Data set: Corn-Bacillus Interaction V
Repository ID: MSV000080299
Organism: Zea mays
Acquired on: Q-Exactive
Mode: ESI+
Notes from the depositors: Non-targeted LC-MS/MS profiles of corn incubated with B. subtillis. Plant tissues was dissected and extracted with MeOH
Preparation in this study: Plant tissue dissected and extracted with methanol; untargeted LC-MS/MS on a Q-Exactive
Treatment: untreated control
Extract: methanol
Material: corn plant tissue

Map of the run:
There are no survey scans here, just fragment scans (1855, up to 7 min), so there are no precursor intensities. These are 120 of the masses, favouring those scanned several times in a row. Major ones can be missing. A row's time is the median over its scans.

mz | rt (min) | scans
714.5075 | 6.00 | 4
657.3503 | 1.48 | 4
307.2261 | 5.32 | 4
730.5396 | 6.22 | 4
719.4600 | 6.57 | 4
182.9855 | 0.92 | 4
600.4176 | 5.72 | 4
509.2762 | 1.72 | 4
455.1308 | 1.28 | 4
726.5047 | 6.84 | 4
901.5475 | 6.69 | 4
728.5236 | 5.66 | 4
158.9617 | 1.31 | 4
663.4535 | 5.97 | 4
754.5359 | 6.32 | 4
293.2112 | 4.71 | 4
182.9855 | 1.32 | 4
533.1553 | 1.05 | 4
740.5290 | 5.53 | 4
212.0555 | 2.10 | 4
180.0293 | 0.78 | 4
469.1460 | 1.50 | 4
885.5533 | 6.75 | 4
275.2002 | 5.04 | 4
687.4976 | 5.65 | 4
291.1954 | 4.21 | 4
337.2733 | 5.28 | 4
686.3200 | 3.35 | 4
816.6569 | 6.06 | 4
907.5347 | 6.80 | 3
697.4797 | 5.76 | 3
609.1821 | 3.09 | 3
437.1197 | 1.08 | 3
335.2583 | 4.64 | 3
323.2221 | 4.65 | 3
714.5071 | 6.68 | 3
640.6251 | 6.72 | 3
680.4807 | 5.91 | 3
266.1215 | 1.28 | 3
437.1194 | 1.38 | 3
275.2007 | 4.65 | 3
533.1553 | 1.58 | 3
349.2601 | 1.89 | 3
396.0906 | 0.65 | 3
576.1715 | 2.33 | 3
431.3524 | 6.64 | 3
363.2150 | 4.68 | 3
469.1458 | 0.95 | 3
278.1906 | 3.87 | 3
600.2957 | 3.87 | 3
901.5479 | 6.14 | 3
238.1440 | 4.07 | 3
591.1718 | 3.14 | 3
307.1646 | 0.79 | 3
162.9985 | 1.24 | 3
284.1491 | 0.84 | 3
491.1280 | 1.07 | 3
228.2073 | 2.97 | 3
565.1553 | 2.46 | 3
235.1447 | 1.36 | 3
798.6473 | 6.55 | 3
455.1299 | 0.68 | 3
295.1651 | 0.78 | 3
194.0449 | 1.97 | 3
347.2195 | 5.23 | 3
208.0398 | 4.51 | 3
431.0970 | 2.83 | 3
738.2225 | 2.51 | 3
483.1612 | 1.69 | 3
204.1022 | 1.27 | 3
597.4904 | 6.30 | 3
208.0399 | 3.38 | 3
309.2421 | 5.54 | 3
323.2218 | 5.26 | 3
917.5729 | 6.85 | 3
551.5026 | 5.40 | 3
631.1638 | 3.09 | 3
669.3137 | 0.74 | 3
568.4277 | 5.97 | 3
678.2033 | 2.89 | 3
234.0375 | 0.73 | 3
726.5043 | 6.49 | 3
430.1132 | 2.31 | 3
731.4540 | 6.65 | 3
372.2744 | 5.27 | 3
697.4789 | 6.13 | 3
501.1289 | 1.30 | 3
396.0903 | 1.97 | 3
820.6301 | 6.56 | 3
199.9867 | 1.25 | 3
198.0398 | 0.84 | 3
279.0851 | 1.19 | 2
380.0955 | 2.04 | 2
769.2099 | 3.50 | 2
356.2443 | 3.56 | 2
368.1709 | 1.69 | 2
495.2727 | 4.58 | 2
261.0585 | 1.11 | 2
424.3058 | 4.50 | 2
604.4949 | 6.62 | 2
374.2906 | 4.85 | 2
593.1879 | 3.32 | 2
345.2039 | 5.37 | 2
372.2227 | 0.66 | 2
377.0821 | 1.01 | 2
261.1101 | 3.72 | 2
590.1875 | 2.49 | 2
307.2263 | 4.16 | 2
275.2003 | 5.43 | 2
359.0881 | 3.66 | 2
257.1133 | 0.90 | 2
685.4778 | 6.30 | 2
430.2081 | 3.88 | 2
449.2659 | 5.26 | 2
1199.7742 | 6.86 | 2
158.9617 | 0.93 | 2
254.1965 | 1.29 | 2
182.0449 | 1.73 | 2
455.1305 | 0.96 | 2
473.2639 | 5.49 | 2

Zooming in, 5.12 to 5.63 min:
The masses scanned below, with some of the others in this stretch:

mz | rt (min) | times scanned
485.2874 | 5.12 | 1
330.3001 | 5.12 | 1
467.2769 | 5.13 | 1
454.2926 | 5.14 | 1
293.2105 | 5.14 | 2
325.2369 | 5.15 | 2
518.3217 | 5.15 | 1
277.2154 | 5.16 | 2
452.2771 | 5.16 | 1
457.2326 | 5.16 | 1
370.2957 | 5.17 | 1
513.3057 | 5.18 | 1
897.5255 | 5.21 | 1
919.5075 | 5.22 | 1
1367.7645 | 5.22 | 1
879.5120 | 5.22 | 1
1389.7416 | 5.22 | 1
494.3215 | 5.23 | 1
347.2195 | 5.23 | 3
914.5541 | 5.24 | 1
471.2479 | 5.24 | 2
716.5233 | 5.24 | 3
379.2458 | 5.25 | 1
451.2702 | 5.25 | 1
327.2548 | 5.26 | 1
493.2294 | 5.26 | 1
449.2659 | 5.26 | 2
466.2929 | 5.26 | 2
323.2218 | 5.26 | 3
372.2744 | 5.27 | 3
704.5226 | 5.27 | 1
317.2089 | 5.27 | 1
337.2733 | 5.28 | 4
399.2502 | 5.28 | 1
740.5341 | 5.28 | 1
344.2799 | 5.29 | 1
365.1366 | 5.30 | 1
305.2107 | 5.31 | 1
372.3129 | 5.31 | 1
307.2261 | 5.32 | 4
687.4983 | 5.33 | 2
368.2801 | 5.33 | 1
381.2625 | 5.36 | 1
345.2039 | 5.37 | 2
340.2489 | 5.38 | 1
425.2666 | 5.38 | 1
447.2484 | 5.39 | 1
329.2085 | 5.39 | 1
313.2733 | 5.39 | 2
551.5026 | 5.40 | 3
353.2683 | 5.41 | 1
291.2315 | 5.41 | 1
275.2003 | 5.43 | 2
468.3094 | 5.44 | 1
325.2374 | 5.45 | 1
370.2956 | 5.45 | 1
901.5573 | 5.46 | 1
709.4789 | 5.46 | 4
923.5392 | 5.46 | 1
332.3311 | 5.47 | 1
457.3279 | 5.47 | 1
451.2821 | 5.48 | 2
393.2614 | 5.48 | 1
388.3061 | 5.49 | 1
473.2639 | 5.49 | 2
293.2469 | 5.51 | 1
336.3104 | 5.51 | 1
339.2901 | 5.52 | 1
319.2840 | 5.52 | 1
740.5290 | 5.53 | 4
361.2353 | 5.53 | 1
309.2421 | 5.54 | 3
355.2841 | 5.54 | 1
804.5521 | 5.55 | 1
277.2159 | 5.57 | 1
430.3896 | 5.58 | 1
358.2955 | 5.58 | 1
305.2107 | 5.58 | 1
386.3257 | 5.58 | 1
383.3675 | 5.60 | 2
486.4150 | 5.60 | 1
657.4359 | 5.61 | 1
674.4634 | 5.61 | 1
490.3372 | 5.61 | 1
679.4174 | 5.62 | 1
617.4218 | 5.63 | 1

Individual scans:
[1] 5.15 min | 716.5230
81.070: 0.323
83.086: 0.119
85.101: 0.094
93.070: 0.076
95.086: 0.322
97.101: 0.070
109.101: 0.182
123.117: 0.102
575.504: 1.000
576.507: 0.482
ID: Lipid: PE 34:2 (C39H74NO8P, [M+H]+). Sum composition; the individual chains are not resolved.
Peak formulas, by exact mass: 81.070 C6H9+; 83.086 C6H11+; 85.101 C6H13+; 93.070 C7H9+; 95.086 C7H11+; 97.101 C7H13+; 109.101 C8H13+; 123.117 C9H15+; 575.504 C37H67O4+ loss of C2H8NO4P

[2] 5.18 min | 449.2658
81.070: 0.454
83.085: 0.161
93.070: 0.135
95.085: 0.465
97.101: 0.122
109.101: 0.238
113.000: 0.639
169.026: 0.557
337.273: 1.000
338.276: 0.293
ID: Likely formula C22H41O7P ([M+H]+, ion C22H42O7P+). (p = 0.98).
Peak formulas, by exact mass: 81.070 C6H9+; 83.085 C6H11+; 93.070 C7H9+; 95.085 C7H11+; 97.101 C7H13+; 109.101 C8H13+; 113.000 CH6O4P+; 169.026 C4H10O5P+; 337.273 C21H37O3+ loss of CH5O4P
Possible structures for C22H41O7P [M+H]+ (probability): 44% CCCCCC=CCC=CCCCCCCCC(=O)OCC(O)COP(=O)(O)OC; 5% CCCCCC=CCC=CCCCCCCCC(=O)OC(CO)COP(=O)(O)OC (in silico); 51% not listed

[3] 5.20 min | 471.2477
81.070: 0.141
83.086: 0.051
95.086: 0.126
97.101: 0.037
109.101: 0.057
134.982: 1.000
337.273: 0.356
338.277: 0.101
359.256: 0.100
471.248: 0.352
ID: Elutes with scan 2, and together they fit one molecule, C22H41O7P, as [M+H]+ there and [M+Na]+ here. So this ion is probably C22H41NaO7P+.
Peak formulas, by exact mass: 81.070 C6H9+; 83.086 C6H11+; 95.086 C7H11+; 109.101 C8H13+; 134.982 CH5NaO4P+; 337.273 C21H37O3+ loss of CH4NaO4P; 359.256 C21H36NaO3+ loss of CH5O4P; 471.248 C22H41NaO7P+ (precursor)
Possible structures for C22H41O7P [M+Na]+ (probability): 43% CCCCCC=CCC=CCCCCCCCC(=O)OCC(O)COP(=O)(O)OC; 6% CCCCCC=CCC=CCCCCCCCC(=O)OC(CO)COP(=O)(O)OC (in silico); 51% not listed

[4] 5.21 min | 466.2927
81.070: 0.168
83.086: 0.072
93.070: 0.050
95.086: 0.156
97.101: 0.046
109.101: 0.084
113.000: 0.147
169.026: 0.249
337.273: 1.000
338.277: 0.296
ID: Comes out with scan 2, and together they fit one molecule, C22H41O7P, as [M+H]+ there and [M+NH4]+ here. Tentatively CCCCCC=CCC=CCCCCCCCC(=O)OCC(O)COP(=O)(O)OC or a related isomer (C22H41O7P, [M+NH4]+). (p = 0.52). Likely class: Glycerophospholipids.
Peak formulas, by exact mass: 81.070 C6H9+; 83.086 C6H11+; 93.070 C7H9+; 95.086 C7H11+; 97.101 C7H13+; 109.101 C8H13+; 113.000 CH6O4P+; 169.026 C4H10O5P+; 337.273 C21H37O3+

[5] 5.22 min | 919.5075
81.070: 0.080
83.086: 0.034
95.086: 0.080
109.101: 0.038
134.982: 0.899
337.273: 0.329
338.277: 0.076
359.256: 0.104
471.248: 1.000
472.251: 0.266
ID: Appears at about the same time as scan 4, and the two masses fit one molecule, C22H41O7P, as [M+NH4]+ there and [2M+Na]+ here. The ion is then C44H82NaO14P2+.
Peak formulas, by exact mass: 81.070 C6H9+; 95.086 C7H11+; 134.982 CH5NaO4P+; 337.273 C21H37O3+; 359.256 C21H36NaO3+; 471.248 C22H41NaO7P+

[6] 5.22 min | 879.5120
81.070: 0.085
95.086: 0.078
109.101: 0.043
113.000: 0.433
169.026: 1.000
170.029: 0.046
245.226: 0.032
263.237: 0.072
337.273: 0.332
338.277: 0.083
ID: By mass alone: 95.086 C7H11+, 81.070 C6H9+.

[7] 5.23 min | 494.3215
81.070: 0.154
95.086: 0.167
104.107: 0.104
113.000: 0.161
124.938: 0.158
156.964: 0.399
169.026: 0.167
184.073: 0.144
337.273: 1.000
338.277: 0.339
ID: Probably LPE 19:1, C24H48NO7P, as [M+H]+. (p = 0.72).
Peak formulas, by exact mass: 81.070 C6H9+; 95.086 C7H11+; 104.107 C5H14NO+; 113.000 CH6O4P+; 169.026 C4H10O5P+; 184.073 C5H15NO4P+; 337.273 C21H37O3+

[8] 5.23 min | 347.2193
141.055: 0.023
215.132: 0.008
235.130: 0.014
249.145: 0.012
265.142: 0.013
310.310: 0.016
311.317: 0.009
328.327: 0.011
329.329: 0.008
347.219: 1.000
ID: Likely formula C19H32O4 ([M+Na]+, ion C19H32NaO4+). (p = 0.83).
Peak formulas, by exact mass: 141.055 C7H9O3+; 235.130 C12H20NaO3+ loss of C7H12O; 249.145 C13H22NaO3+ loss of C6H10O; 265.142 C13H22NaO4+ loss of C6H10; 347.219 C19H32NaO4+ (precursor)

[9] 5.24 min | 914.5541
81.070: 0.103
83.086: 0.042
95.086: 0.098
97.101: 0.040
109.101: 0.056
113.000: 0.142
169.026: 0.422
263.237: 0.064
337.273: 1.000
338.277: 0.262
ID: Appears at about the same time as scan 4, and together they fit one molecule, C22H41O7P, as [M+NH4]+ there and [2M+NH4]+ here. So this ion is probably C44H86NO14P2+.
Peak formulas, by exact mass: 81.070 C6H9+; 83.086 C6H11+; 95.086 C7H11+; 97.101 C7H13+; 109.101 C8H13+; 113.000 CH6O4P+; 169.026 C4H10O5P+; 263.237 C18H31O+; 337.273 C21H37O3+

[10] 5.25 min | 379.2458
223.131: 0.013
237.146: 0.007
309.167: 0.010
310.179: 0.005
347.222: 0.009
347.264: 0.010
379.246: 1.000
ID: Likely formula C20H36O5 ([M+Na]+, ion C20H36NaO5+). (p = 0.75).
Peak formulas, by exact mass: 223.131 C11H20NaO3+ loss of C9H16O2; 237.146 C12H22NaO3+ loss of C8H14O2; 309.167 C15H26NaO5+ loss of C5H10; 379.246 C20H36NaO5+ (precursor)

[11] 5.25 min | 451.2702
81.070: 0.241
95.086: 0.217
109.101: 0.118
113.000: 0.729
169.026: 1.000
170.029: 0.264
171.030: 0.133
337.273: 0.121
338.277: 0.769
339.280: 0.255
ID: By mass alone: 109.101 C8H13+, 95.086 C7H11+, 81.070 C6H9+.

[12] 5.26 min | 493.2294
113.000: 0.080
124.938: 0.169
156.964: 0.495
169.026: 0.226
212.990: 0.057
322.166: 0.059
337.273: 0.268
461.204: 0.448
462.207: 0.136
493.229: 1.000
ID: Comes out with scan 4, and together they fit one molecule, C22H41O7P, as [M+NH4]+ there and [M+2Na-H]+ here. From this scan alone: Neutral losses: CH4O to 461.204.

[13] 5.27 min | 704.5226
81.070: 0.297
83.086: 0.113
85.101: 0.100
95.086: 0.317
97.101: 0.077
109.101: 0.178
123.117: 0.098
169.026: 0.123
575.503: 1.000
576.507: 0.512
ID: Likely formula C38H71O8P ([M+NH4]+, ion C38H75NO8P+). (p = 0.97).
Peak formulas, by exact mass: 81.070 C6H9+; 83.086 C6H11+; 85.101 C6H13+; 95.086 C7H11+; 97.101 C7H13+; 109.101 C8H13+; 123.117 C9H15+; 169.026 C4H10O5P+; 575.503 C37H67O4+

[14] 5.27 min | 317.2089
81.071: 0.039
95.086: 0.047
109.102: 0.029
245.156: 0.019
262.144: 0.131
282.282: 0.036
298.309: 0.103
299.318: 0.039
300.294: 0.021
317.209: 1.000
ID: Best ion formula, uncertain: C18H30NaO3+. A better scan would help confirm this.

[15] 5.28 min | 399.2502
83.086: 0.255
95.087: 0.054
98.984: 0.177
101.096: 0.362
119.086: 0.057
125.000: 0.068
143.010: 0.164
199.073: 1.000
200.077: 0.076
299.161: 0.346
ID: C18H39O7P, [M+H]+: Tri(butoxyethyl)phosphate or an isomer (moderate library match). CCCCOCCOP(=O)(OCCOCCCC)OCCOCCCC. Belongs to Organic phosphoric acids and derivatives.
Peak formulas, by exact mass: 83.086 C6H11+; 98.984 H4O4P+; 101.096 C6H13O+; 125.000 C2H6O4P+; 143.010 C2H8O5P+; 199.073 C6H16O5P+; 299.161 C12H28O6P+ loss of C6H12O

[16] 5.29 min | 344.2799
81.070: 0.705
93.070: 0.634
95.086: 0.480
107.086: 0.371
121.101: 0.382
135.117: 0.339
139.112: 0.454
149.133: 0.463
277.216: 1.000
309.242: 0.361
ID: Likely formula C19H34O4 ([M+NH4]+, ion C19H38NO4+). (p = 0.97). Likely class: Fatty Acyls.
Peak formulas, by exact mass: 81.070 C6H9+; 93.070 C7H9+; 95.086 C7H11+; 107.086 C8H11+; 121.101 C9H13+; 135.117 C10H15+; 139.112 C9H15O+; 149.133 C11H17+; 277.216 C18H29O2+; 309.242 C19H33O3+ loss of H2O + NH3

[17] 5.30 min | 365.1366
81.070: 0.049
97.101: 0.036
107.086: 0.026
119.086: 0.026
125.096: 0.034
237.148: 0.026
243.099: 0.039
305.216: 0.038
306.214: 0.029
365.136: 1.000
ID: Ion formula C20H22NaO5+; adduct and structure open. Another ion of the same compound would help confirm this.

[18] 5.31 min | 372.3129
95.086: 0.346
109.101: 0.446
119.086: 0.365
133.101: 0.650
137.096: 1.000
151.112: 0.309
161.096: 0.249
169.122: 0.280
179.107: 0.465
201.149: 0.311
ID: Best ion formula, uncertain: C21H42NO4+. (p = 0.80).
Peak formulas, by exact mass: 95.086 C7H11+; 109.101 C8H13+; 119.086 C9H11+; 133.101 C10H13+; 137.096 C9H13O+; 151.112 C10H15O+; 161.096 C11H13O+; 169.122 C10H17O2+; 179.107 C11H15O2+; 201.149 C11H21O3+ loss of C10H21NO

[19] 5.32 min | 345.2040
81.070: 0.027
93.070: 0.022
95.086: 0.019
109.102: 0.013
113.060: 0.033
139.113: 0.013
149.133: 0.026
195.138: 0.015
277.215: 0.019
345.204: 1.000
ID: Tentatively Rapanone, CCCCCCCCCCCCCC1=C(O)C(=O)C=C(O)C1=O or a related isomer (C19H30O4, [M+Na]+). A better scan would help confirm this. (p = 0.54).
Peak formulas, by exact mass: 81.070 C6H9+; 93.070 C7H9+; 95.086 C7H11+; 113.060 C6H9O2+; 149.133 C11H17+ loss of C8H13NaO4; 195.138 C12H19O2+ loss of C7H11NaO2; 277.215 C18H29O2+ loss of CHNaO2; 345.204 C19H30NaO4+ (precursor)
Possible structures for C19H30O4 [M+Na]+ (probability): 27% Rapanone, CCCCCCCCCCCCCC1=C(O)C(=O)C=C(O)C1=O; 9% 3-dodecyl-2-hydroxy-5-methoxycyclohexa-2,5-diene-1,4-dione, CCCCCCCCCCCCC1=C(O)C(=O)C=C(OC)C1=O; 6% decylubiquinone, CCCCCCCCCCC1=C(C)C(=O)C(OC)=C(OC)C1=O; 4% CC1(CCC(=O)O)C(=O)CCC2C1CCC1(C)C2CCC1(C)O; 54% not listed

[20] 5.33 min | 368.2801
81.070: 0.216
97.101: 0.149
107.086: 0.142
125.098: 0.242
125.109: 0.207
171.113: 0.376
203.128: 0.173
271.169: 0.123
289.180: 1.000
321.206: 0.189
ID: Best ion formula, uncertain: C21H38NO4+. Much of the strong signal is not assigned to this ion.

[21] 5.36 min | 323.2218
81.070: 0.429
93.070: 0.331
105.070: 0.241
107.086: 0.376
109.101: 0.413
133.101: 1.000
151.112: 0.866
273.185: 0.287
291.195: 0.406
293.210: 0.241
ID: A weak lead: FA 18:4;O2 methyl ester, C19H30O4, [M+H]+. (p = 0.51).
Peak formulas, by exact mass: 81.070 C6H9+; 93.070 C7H9+; 105.070 C8H9+; 107.086 C8H11+; 109.101 C8H13+; 133.101 C10H13+ loss of C9H18O4; 151.112 C10H15O+ loss of C9H16O3; 273.185 C18H25O2+; 291.195 C18H27O3+ loss of CH4O; 293.210 C18H29O3+ loss of CH2O

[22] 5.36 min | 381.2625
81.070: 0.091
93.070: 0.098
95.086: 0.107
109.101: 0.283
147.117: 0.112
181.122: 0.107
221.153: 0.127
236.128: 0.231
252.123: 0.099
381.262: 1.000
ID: Best ion formula, uncertain: C22H37O5+. A better scan would help confirm this. (p = 0.79).
Peak formulas, by exact mass: 81.070 C6H9+; 93.070 C7H9+; 95.086 C7H11+; 109.101 C8H13+; 147.117 C11H15+; 181.122 C11H17O2+; 221.153 C14H21O2+ loss of C8H16O3; 381.262 C22H37O5+ (precursor)

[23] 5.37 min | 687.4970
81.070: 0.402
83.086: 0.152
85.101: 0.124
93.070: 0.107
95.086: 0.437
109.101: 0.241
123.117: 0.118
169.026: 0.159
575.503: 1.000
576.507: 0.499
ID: Likely formula C38H71O8P ([M+H]+, ion C38H72O8P+). (p = 0.97). Likely class: Glycerophospholipids.
Peak formulas, by exact mass: 81.070 C6H9+; 83.086 C6H11+; 85.101 C6H13+; 93.070 C7H9+; 95.086 C7H11+; 109.101 C8H13+; 123.117 C9H15+; 169.026 C4H10O5P+; 575.503 C37H67O4+ loss of CH5O4P

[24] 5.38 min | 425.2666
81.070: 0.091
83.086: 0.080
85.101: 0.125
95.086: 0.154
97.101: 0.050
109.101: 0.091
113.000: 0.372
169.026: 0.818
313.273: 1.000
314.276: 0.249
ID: Tentatively CCCCCCCCCCCCCCCC(=O)OCC(O)COP(=O)(O)OC or a related isomer (C20H41O7P, [M+H]+). (p = 0.62). Likely class: Glycerophospholipids.
Peak formulas, by exact mass: 81.070 C6H9+; 83.086 C6H11+; 85.101 C6H13+; 95.086 C7H11+; 97.101 C7H13+; 109.101 C8H13+; 113.000 CH6O4P+; 169.026 C4H10O5P+; 313.273 C19H37O3+ loss of CH5O4P

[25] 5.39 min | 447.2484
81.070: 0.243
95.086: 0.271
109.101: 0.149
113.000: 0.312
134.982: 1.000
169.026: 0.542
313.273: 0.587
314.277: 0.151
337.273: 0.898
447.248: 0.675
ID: Appears at about the same time as scan 24, and the two masses fit one molecule, C20H41O7P, as [M+H]+ there and [M+Na]+ here. Tentatively CCCCCCCCCCCCCCCC(=O)OCC(O)COP(=O)(O)OC or a related isomer (C20H41O7P, [M+Na]+). (p = 0.52). Likely class: Glycerophospholipids.
Peak formulas, by exact mass: 81.070 C6H9+; 95.086 C7H11+; 109.101 C8H13+; 134.982 CH5NaO4P+; 313.273 C19H37O3+ loss of CH4NaO4P; 447.248 C20H41NaO7P+ (precursor)
Possible structures for C20H41O7P [M+Na]+ (probability): 41% CCCCCCCCCCCCCCCC(=O)OCC(O)COP(=O)(O)OC; 3% CCCCCCCCCCCCCCCC(=O)OC(CO)COP(=O)(O)OC (in silico); 56% not listed

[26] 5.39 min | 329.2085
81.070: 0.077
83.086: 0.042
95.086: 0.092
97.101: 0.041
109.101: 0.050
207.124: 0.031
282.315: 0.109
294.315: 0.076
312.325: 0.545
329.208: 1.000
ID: Ion formula C19H30NaO3+; adduct and structure open. Another ion of the same compound would help confirm this.

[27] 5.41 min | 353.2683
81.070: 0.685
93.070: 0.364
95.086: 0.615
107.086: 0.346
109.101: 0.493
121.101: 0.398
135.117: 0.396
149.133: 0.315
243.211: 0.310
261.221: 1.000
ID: A weak lead: MG 18:3, C21H36O4, [M+H]+. (p = 0.56).
Peak formulas, by exact mass: 81.070 C6H9+; 93.070 C7H9+; 95.086 C7H11+; 107.086 C8H11+; 109.101 C8H13+; 121.101 C9H13+; 135.117 C10H15+; 149.133 C11H17+; 243.211 C18H27+; 261.221 C18H29O+ loss of C3H8O3

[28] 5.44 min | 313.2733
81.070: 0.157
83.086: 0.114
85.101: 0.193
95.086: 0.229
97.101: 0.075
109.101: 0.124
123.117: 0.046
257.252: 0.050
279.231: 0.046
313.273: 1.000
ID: A weak lead: MG 16:0, C19H38O4, [M+H-H2O]+. (p = 0.53).
Peak formulas, by exact mass: 81.070 C6H9+; 83.086 C6H11+; 85.101 C6H13+; 95.086 C7H11+; 97.101 C7H13+; 109.101 C8H13+; 123.117 C9H15+ loss of C10H22O3; 279.231 C18H31O2+; 313.273 C19H37O3+ (precursor)

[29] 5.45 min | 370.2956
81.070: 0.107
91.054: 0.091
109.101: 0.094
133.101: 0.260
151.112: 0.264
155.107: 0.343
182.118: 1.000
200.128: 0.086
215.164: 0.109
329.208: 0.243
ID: Appears at about the same time as scan 27, and together they fit one molecule, C21H36O4, as [M+H]+ there and [M+NH4]+ here. The ion is then C21H40NO4+.
Peak formulas, by exact mass: 81.070 C6H9+; 91.054 C7H7+; 109.101 C8H13+; 133.101 C10H13+; 151.112 C10H15O+; 155.107 C9H15O2+; 182.118 C10H16NO2+ loss of C11H24O2; 200.128 C10H18NO3+ loss of C11H22O; 215.164 C12H23O3+ loss of C9H17NO

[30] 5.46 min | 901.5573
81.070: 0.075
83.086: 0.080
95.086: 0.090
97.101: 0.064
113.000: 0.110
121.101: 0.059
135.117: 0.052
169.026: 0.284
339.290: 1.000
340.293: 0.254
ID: Tentatively CCCCCCCCC=CCCCCCCCC(=O)OCC(O)COP(=O)(O)OC or a related isomer (C22H43O7P, [2M+H]+). (p = 0.55). Likely class: Glycerophospholipids. Another ion of the same compound would help confirm this.
Peak formulas, by exact mass: 81.070 C6H9+; 83.086 C6H11+; 95.086 C7H11+; 97.101 C7H13+; 113.000 CH6O4P+; 121.101 C9H13+; 135.117 C10H15+; 169.026 C4H10O5P+; 339.290 C21H39O3+

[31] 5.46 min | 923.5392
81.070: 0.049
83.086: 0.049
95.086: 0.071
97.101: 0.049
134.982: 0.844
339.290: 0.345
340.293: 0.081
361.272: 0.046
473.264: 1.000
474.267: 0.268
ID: Comes out with scan 30, and the two masses fit one molecule, C22H43O7P, as [2M+H]+ there and [2M+Na]+ here. Tentatively CCCCCCCCC=CCCCCCCCC(=O)OCC(O)COP(=O)(O)OC or a related isomer (C22H43O7P, [2M+Na]+). (p = 0.58). Likely class: Glycerophospholipids. Another ion of the same compound would help confirm this.
Peak formulas, by exact mass: 81.070 C6H9+; 83.086 C6H11+; 95.086 C7H11+; 97.101 C7H13+; 134.982 CH5NaO4P+; 339.290 C21H39O3+; 361.272 C21H38NaO3+; 473.264 C22H43NaO7P+

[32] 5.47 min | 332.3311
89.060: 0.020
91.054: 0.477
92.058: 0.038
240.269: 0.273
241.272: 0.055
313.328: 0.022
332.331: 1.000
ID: [M]+ of C23H42N: Benzyl-dimethyl-tetradecylammonium, CCCCCCCCCCCCCC[N+](C)(C)Cc1ccccc1, or an isomer much like it. (p = 0.94).
Peak formulas, by exact mass: 91.054 C7H7+; 240.269 C16H34N+ loss of C7H8; 332.331 C23H42N+ (precursor)

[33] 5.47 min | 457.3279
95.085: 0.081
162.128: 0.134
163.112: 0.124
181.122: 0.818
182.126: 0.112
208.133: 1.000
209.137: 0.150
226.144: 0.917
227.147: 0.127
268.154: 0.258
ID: Best ion formula, uncertain: C24H45N2O6+. Another ion of the same compound would help confirm this. (p = 0.79).
Peak formulas, by exact mass: 95.085 C7H11+; 162.128 C11H16N+; 163.112 C11H15O+; 181.122 C11H17O2+; 208.133 C12H18NO2+; 226.144 C12H20NO3+; 268.154 C14H22NO4+ loss of C10H23NO2

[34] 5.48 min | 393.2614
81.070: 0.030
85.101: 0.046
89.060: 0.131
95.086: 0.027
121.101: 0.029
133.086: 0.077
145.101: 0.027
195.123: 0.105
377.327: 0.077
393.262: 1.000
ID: Likely formula C21H38O5 ([M+Na]+, ion C21H38NaO5+). Another ion of the same compound would help confirm this. (p = 0.75).
Peak formulas, by exact mass: 81.070 C6H9+; 85.101 C6H13+; 95.086 C7H11+; 121.101 C9H13+; 145.101 C11H13+; 195.123 C8H19O5+ loss of C13H19Na; 393.262 C21H38NaO5+ (precursor)

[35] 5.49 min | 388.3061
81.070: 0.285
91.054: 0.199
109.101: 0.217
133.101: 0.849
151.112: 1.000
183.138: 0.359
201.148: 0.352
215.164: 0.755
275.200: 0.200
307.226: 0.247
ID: Comes out with scan 34, and the two masses fit one molecule, C21H38O5, as [M+Na]+ there and [M+NH4]+ here. That would make the ion C21H42NO5+.
Peak formulas, by exact mass: 81.070 C6H9+; 91.054 C7H7+; 109.101 C8H13+; 133.101 C10H13+; 151.112 C10H15O+; 183.138 C11H19O2+; 201.148 C11H21O3+ loss of C10H21NO2; 215.164 C12H23O3+ loss of C9H19NO2; 275.200 C18H27O2+; 307.226 C19H31O3+

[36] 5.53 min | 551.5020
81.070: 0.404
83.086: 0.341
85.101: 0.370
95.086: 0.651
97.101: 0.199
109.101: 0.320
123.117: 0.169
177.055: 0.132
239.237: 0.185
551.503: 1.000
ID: Best ion formula, uncertain: C35H67O4+. A better scan would help confirm this. (p = 0.84).
Peak formulas, by exact mass: 81.070 C6H9+; 83.086 C6H11+; 85.101 C6H13+; 95.086 C7H11+; 97.101 C7H13+; 109.101 C8H13+; 123.117 C9H15+; 239.237 C16H31O+; 551.503 C35H67O4+ (precursor)

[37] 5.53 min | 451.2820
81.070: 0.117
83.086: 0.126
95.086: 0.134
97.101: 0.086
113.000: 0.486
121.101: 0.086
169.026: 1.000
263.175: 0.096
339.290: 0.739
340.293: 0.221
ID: Elutes with scan 30, and the two masses fit one molecule, C22H43O7P, as [2M+H]+ there and [M+H]+ here. Tentatively CCCCCCCCC=CCCCCCCCC(=O)OCC(O)COP(=O)(O)OC or a related isomer (C22H43O7P, [M+H]+). (p = 0.63). Likely class: Glycerophospholipids.
Peak formulas, by exact mass: 81.070 C6H9+; 83.086 C6H11+; 95.086 C7H11+; 97.101 C7H13+; 113.000 CH6O4P+; 121.101 C9H13+; 169.026 C4H10O5P+; 339.290 C21H39O3+ loss of CH5O4P

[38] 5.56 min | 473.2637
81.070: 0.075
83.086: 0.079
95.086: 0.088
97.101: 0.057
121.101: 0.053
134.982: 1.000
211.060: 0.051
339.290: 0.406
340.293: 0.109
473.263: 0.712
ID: Tentatively CCCCCCCCC=CCCCCCCCC(=O)OCC(O)COP(=O)(O)OC or a related isomer (C22H43O7P, [M+Na]+). (p = 0.52). Likely class: Glycerophospholipids.
Peak formulas, by exact mass: 81.070 C6H9+; 83.086 C6H11+; 95.086 C7H11+; 97.101 C7H13+; 121.101 C9H13+; 134.982 CH5NaO4P+; 339.290 C21H39O3+ loss of CH4NaO4P; 473.263 C22H43NaO7P+ (precursor)
Possible structures for C22H43O7P [M+Na]+ (probability): 36% CCCCCCCCC=CCCCCCCCC(=O)OCC(O)COP(=O)(O)OC; 16% CCCCCCCCC=CCCCCCCCC(=O)OC(CO)COP(=O)(O)OC; 48% not listed

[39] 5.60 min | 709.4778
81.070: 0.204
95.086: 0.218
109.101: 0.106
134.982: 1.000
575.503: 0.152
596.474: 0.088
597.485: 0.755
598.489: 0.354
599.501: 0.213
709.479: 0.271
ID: Likely formula C38H71O8P ([M+Na]+, ion C38H71NaO8P+). (p = 0.94). Likely class: Glycerophospholipids.
Peak formulas, by exact mass: 81.070 C6H9+; 95.086 C7H11+; 109.101 C8H13+; 134.982 CH5NaO4P+; 599.501 C37H68NaO4+ loss of CH3O4P; 709.479 C38H71NaO8P+ (precursor)

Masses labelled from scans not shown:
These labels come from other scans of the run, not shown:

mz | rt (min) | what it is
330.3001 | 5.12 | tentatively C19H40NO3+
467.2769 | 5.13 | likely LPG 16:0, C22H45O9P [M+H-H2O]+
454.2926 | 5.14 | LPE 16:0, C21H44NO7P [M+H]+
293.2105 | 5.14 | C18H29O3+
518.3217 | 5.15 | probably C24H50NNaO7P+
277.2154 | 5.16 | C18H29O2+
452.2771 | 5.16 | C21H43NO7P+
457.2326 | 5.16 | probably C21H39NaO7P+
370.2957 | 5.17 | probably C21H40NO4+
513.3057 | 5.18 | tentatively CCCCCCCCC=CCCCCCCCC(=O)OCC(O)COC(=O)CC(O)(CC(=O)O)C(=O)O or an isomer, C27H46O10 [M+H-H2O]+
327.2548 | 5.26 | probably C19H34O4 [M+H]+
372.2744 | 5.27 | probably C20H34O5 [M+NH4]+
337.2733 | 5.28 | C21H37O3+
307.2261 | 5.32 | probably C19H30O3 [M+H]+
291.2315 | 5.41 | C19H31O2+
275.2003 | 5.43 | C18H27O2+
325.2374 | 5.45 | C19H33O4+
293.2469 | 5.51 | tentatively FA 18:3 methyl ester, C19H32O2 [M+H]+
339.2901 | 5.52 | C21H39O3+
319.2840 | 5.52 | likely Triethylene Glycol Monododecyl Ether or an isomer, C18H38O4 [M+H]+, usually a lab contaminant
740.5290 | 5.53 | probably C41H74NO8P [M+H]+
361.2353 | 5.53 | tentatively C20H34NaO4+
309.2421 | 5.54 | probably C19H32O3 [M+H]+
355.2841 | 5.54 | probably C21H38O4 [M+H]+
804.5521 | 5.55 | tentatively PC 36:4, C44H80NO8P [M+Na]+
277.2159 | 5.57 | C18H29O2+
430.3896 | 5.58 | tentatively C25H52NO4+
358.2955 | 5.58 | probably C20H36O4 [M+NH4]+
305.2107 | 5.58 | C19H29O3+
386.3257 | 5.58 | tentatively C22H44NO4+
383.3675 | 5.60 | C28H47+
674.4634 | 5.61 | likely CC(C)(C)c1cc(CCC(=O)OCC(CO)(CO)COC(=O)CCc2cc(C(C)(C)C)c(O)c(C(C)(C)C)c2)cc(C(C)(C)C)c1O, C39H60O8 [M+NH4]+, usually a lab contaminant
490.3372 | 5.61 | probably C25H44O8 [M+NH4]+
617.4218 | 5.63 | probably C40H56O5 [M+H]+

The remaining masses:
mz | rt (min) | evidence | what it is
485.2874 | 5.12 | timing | probably [M+H]+ of the molecule that gives 467.2769 (likely LPG 16:0)
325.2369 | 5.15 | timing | probably [M+H]+ of the molecule that gives 347.2195 (C19H32O4)
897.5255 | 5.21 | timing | probably [2M+H]+ of the molecule that gives 466.2929 (tentatively CCCCCC=CCC=CCCCCCCCC(=O)OCC(O)COP(=O)(O)OC or an isomer)
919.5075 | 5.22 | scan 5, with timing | probably [2M+Na]+ of the molecule that gives 466.2929 (tentatively CCCCCC=CCC=CCCCCCCCC(=O)OCC(O)COP(=O)(O)OC or an isomer)
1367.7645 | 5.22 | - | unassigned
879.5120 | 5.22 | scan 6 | unassigned
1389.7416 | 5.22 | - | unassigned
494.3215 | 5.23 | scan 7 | likely LPE 19:1, C24H48NO7P [M+H]+
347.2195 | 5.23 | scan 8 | probably C19H32O4 [M+Na]+
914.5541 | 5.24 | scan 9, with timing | probably [2M+NH4]+ of the molecule that gives 466.2929 (tentatively CCCCCC=CCC=CCCCCCCCC(=O)OCC(O)COP(=O)(O)OC or an isomer)
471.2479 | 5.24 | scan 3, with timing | probably [M+Na]+ of the molecule that gives 466.2929 (tentatively CCCCCC=CCC=CCCCCCCCC(=O)OCC(O)COP(=O)(O)OC or an isomer)
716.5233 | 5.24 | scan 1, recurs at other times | PE 34:2, C39H74NO8P [M+H]+ (perhaps background, or a peak's tail)
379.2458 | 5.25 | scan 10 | probably C20H36O5 [M+Na]+
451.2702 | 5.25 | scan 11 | unassigned
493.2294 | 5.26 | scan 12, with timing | probably [M+2Na-H]+ of the molecule that gives 466.2929 (tentatively CCCCCC=CCC=CCCCCCCCC(=O)OCC(O)COP(=O)(O)OC or an isomer)
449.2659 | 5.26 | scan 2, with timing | probably [M+H]+ of the molecule that gives 466.2929 (tentatively CCCCCC=CCC=CCCCCCCCC(=O)OCC(O)COP(=O)(O)OC or an isomer)
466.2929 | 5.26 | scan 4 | tentatively CCCCCC=CCC=CCCCCCCCC(=O)OCC(O)COP(=O)(O)OC or an isomer, C22H41O7P [M+NH4]+
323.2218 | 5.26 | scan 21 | tentatively FA 18:4;O2 methyl ester, C19H30O4 [M+H]+
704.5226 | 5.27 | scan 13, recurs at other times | probably C38H71O8P [M+NH4]+ (perhaps background, or a peak's tail)
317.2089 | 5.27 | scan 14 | tentatively C18H30NaO3+
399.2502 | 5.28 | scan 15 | tentatively Tri(butoxyethyl)phosphate or an isomer, C18H39O7P [M+H]+, usually a lab contaminant
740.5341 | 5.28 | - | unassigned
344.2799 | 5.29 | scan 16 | probably C19H34O4 [M+NH4]+
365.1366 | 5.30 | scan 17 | probably C20H22NaO5+
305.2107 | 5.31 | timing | probably [M+H-H2O]+ of the molecule that gives 323.2218 (tentatively FA 18:4;O2 methyl ester)
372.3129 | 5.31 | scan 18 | tentatively C21H42NO4+
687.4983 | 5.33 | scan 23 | probably C38H71O8P [M+H]+
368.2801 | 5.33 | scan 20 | tentatively C21H38NO4+ (the spectrum may be mixed)
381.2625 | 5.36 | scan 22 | tentatively C22H37O5+
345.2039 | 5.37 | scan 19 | tentatively Rapanone or an isomer, C19H30O4 [M+Na]+
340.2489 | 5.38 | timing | probably [M+NH4]+ of the molecule that gives 345.2039 (tentatively Rapanone or an isomer)
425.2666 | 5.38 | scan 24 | tentatively CCCCCCCCCCCCCCCC(=O)OCC(O)COP(=O)(O)OC or an isomer, C20H41O7P [M+H]+
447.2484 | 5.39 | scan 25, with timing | probably [M+Na]+ of the molecule that gives 425.2666 (tentatively CCCCCCCCCCCCCCCC(=O)OCC(O)COP(=O)(O)OC or an isomer)
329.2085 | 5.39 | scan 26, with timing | probably [M+Na]+ of the molecule that gives 307.2261 (C19H30O3)
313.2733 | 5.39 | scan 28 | tentatively MG 16:0, C19H38O4 [M+H-H2O]+
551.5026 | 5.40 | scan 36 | tentatively C35H67O4+
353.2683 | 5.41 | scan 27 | tentatively MG 18:3, C21H36O4 [M+H]+
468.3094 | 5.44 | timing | probably [M+NH4]+ of the molecule that gives 451.2821 (tentatively CCCCCCCCC=CCCCCCCCC(=O)OCC(O)COP(=O)(O)OC or an isomer)
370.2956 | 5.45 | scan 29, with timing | probably [M+NH4]+ of the molecule that gives 353.2683 (tentatively MG 18:3)
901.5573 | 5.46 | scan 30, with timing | probably [2M+H]+ of the molecule that gives 451.2821 (tentatively CCCCCCCCC=CCCCCCCCC(=O)OCC(O)COP(=O)(O)OC or an isomer)
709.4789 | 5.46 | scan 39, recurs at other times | probably C38H71O8P [M+Na]+ (perhaps background, or a peak's tail)
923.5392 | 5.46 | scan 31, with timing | probably [2M+Na]+ of the molecule that gives 451.2821 (tentatively CCCCCCCCC=CCCCCCCCC(=O)OCC(O)COP(=O)(O)OC or an isomer)
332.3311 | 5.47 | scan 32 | Benzyl-dimethyl-tetradecylammonium or an isomer, C23H42N [M]+, usually a lab contaminant
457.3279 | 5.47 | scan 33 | tentatively C24H45N2O6+
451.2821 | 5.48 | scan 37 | tentatively CCCCCCCCC=CCCCCCCCC(=O)OCC(O)COP(=O)(O)OC or an isomer, C22H43O7P [M+H]+
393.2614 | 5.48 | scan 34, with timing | probably [M+Na]+ of the molecule that gives 388.3061 (C21H38O5)
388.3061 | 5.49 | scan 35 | probably C21H38O5 [M+NH4]+
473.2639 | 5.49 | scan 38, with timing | probably [M+Na]+ of the molecule that gives 451.2821 (tentatively CCCCCCCCC=CCCCCCCCC(=O)OCC(O)COP(=O)(O)OC or an isomer)
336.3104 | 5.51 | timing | probably [M+NH4]+ of the molecule that gives 319.2840 (likely Triethylene Glycol Monododecyl Ether or an isomer), usually a lab contaminant
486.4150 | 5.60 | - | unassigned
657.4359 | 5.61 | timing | probably [M+H]+ of the molecule that gives 674.4634 (C39H60O8), usually a lab contaminant
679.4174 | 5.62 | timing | probably [M+Na]+ of the molecule that gives 674.4634 (C39H60O8), usually a lab contaminant

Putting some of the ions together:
- At 5.13 min, 2 masses probably come from one molecule, likely LPG 16:0 (C22H45O9P): 467.2769 [M+H-H2O]+ and 485.2874 [M+H]+.
- At 5.23 min, 2 masses probably come from one molecule, C19H32O4: 347.2195 [M+Na]+ and 325.2369 [M+H]+.
- At 5.26 min, 7 masses probably come from one molecule, tentatively CCCCCC=CCC=CCCCCCCCC(=O)OCC(O)COP(=O)(O)OC or an isomer (C22H41O7P): 466.2929 [M+NH4]+, 449.2659 [M+H]+, 471.2479 [M+Na]+, 493.2294 [M+2Na-H]+, 897.5255 [2M+H]+, 919.5075 [2M+Na]+ and 914.5541 [2M+NH4]+.
- At 5.26 min, 2 masses probably come from one molecule, tentatively FA 18:4;O2 methyl ester (C19H30O4): 323.2218 [M+H]+ and 305.2107 [M+H-H2O]+.
- At 5.32 min, 2 masses probably come from one molecule, C19H30O3: 307.2261 [M+H]+ and 329.2085 [M+Na]+.
- At 5.37 min, 2 masses probably come from one molecule, tentatively Rapanone or an isomer (C19H30O4): 345.2039 [M+Na]+ and 340.2489 [M+NH4]+.
- At 5.38 min, 2 masses probably come from one molecule, tentatively CCCCCCCCCCCCCCCC(=O)OCC(O)COP(=O)(O)OC or an isomer (C20H41O7P): 425.2666 [M+H]+ and 447.2484 [M+Na]+.
- At 5.41 min, 2 masses probably come from one molecule, tentatively MG 18:3 (C21H36O4): 353.2683 [M+H]+ and 370.2956 [M+NH4]+.
- At 5.48 min, 5 masses probably come from one molecule, tentatively CCCCCCCCC=CCCCCCCCC(=O)OCC(O)COP(=O)(O)OC or an isomer (C22H43O7P): 451.2821 [M+H]+, 473.2639 [M+Na]+, 468.3094 [M+NH4]+, 901.5573 [2M+H]+ and 923.5392 [2M+Na]+.
- At 5.49 min, 2 masses probably come from one molecule, C21H38O5: 388.3061 [M+NH4]+ and 393.2614 [M+Na]+.
- At 5.52 min, 2 masses probably come from one molecule, likely Triethylene Glycol Monododecyl Ether or an isomer (C18H38O4), usually a lab contaminant: 319.2840 [M+H]+ and 336.3104 [M+NH4]+.
- At 5.61 min, 3 masses probably come from one molecule, likely CC(C)(C)c1cc(CCC(=O)OCC(CO)(CO)COC(=O)CCc2cc(C(C)(C)C)c(O)c(C(C)(C)C)c2)cc(C(C)(C)C)c1O (C39H60O8), usually a lab contaminant: 674.4634 [M+NH4]+, 657.4359 [M+H]+ and 679.4174 [M+Na]+.